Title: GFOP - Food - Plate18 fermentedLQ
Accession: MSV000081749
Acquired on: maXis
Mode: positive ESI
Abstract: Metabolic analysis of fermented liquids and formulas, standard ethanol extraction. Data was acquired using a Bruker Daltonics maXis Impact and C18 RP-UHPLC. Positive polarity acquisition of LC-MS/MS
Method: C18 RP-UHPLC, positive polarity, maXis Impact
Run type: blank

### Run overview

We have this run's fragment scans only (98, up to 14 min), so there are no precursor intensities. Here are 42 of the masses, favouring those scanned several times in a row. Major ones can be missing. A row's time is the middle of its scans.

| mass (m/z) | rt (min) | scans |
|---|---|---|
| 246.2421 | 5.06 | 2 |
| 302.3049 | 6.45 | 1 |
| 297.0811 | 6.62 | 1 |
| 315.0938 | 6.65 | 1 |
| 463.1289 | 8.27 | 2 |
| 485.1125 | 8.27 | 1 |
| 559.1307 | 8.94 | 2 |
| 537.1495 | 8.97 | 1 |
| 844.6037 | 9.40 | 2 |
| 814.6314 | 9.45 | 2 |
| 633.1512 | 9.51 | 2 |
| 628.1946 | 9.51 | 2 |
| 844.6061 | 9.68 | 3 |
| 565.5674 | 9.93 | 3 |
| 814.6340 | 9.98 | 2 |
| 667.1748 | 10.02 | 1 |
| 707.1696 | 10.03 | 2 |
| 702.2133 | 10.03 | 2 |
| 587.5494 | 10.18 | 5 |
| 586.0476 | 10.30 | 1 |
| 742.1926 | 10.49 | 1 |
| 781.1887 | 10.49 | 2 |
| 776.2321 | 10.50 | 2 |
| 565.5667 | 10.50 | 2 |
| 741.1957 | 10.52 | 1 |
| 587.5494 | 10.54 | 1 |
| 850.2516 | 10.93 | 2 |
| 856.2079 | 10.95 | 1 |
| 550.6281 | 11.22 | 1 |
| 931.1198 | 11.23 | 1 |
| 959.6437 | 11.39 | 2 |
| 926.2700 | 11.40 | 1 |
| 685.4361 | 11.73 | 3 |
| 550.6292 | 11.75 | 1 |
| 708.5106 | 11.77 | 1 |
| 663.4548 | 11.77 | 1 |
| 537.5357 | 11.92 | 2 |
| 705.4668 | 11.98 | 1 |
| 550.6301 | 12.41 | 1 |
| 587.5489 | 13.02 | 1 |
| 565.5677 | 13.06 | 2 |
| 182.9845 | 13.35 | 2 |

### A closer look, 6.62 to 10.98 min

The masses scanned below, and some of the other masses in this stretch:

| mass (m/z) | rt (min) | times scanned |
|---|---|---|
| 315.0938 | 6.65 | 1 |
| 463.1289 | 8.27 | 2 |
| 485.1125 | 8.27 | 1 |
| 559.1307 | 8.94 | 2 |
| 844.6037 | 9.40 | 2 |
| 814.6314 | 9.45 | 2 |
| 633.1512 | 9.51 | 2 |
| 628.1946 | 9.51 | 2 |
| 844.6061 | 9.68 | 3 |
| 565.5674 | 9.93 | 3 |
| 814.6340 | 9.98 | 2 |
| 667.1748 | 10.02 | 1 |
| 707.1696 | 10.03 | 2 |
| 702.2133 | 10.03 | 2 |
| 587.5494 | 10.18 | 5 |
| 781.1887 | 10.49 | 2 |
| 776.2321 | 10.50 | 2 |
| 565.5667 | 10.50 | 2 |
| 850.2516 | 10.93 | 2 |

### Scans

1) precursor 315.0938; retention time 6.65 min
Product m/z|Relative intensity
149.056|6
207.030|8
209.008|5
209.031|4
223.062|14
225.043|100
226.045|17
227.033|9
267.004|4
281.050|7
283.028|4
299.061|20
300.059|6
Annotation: Reads as siloxane background ion.

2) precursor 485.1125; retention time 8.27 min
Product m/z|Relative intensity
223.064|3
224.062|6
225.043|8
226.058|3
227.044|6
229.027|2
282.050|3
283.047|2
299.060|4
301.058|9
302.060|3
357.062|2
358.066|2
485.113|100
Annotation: Reads as siloxane background ion. A better scan would help confirm this.

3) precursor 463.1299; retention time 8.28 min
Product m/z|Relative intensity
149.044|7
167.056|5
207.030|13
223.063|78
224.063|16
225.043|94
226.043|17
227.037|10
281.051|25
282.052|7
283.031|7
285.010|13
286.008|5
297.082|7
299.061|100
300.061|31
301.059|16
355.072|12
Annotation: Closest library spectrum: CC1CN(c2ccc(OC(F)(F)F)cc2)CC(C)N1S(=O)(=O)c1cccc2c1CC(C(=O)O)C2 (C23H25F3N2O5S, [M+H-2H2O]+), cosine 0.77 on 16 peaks; too weak to name it.

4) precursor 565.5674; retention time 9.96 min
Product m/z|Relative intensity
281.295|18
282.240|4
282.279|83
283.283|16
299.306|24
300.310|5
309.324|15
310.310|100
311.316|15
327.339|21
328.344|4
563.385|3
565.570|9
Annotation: [M+H]+ of C36H72N2O2; probably N-[2-(hexadecanoylamino)ethyl]octadecanamide, CCCCCCCCCCCCCCCCCC(=O)NCCNC(=O)CCCCCCCCCCCCCCC or a near isomer. Class: Fatty Acyls.
Fragment ions: 565.570 C36H73N2O2+ (precursor) | 327.339 C20H43N2O+ | 310.310 C20H40NO+ | 309.324 C20H41N2+ | 299.306 C18H39N2O+ | 282.279 C18H36NO+ | 281.295 C18H37N2+

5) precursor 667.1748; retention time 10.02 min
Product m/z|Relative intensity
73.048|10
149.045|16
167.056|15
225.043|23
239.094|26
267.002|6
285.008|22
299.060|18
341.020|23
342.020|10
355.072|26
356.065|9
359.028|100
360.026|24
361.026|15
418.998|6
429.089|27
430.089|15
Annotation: Reads as siloxane background ion.

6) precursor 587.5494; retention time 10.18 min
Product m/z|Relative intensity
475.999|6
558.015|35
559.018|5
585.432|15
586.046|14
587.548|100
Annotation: Best ion formula, uncertain: C36H72N2NaO2+. Another ion of the same compound would help confirm this.

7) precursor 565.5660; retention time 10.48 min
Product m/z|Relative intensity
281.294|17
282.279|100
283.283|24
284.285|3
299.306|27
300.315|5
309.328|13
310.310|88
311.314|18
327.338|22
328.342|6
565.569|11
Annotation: [M+H]+ of C36H72N2O2; probably N-[2-(hexadecanoylamino)ethyl]octadecanamide, CCCCCCCCCCCCCCCCCC(=O)NCCNC(=O)CCCCCCCCCCCCCCC or a near isomer.
Fragment ions: 565.569 C36H73N2O2+ (precursor) | 327.338 C20H43N2O+ | 310.310 C20H40NO+ | 309.328 C20H41N2+ | 299.306 C18H39N2O+ | 282.279 C18H36NO+ | 281.294 C18H37N2+

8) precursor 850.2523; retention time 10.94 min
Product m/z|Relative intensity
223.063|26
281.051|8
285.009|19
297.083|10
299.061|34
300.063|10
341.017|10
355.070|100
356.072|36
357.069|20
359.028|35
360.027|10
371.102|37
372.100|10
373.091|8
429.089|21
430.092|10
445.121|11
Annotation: Reads as siloxane background ion.

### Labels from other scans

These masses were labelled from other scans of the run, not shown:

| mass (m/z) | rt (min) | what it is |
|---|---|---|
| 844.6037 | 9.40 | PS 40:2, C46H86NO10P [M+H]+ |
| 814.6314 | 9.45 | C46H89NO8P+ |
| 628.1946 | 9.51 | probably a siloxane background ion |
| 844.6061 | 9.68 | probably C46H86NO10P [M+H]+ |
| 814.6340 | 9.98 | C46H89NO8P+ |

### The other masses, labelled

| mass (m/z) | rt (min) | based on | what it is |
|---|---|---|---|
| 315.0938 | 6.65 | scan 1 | probably a siloxane background ion |
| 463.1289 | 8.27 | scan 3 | no label |
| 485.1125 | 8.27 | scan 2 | probably a siloxane background ion |
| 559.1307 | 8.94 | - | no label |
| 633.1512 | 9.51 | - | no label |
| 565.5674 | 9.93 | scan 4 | likely N-[2-(hexadecanoylamino)ethyl]octadecanamide or an isomer, C36H72N2O2 [M+H]+, usually a lab contaminant |
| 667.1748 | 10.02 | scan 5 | probably a siloxane background ion |
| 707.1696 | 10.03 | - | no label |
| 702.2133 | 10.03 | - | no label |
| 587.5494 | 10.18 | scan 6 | tentatively C36H72N2NaO2+ |
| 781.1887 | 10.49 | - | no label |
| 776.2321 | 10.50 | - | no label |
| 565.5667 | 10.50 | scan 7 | likely N-[2-(hexadecanoylamino)ethyl]octadecanamide or an isomer, C36H72N2O2 [M+H]+, usually a lab contaminant |
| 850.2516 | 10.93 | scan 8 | probably a siloxane background ion |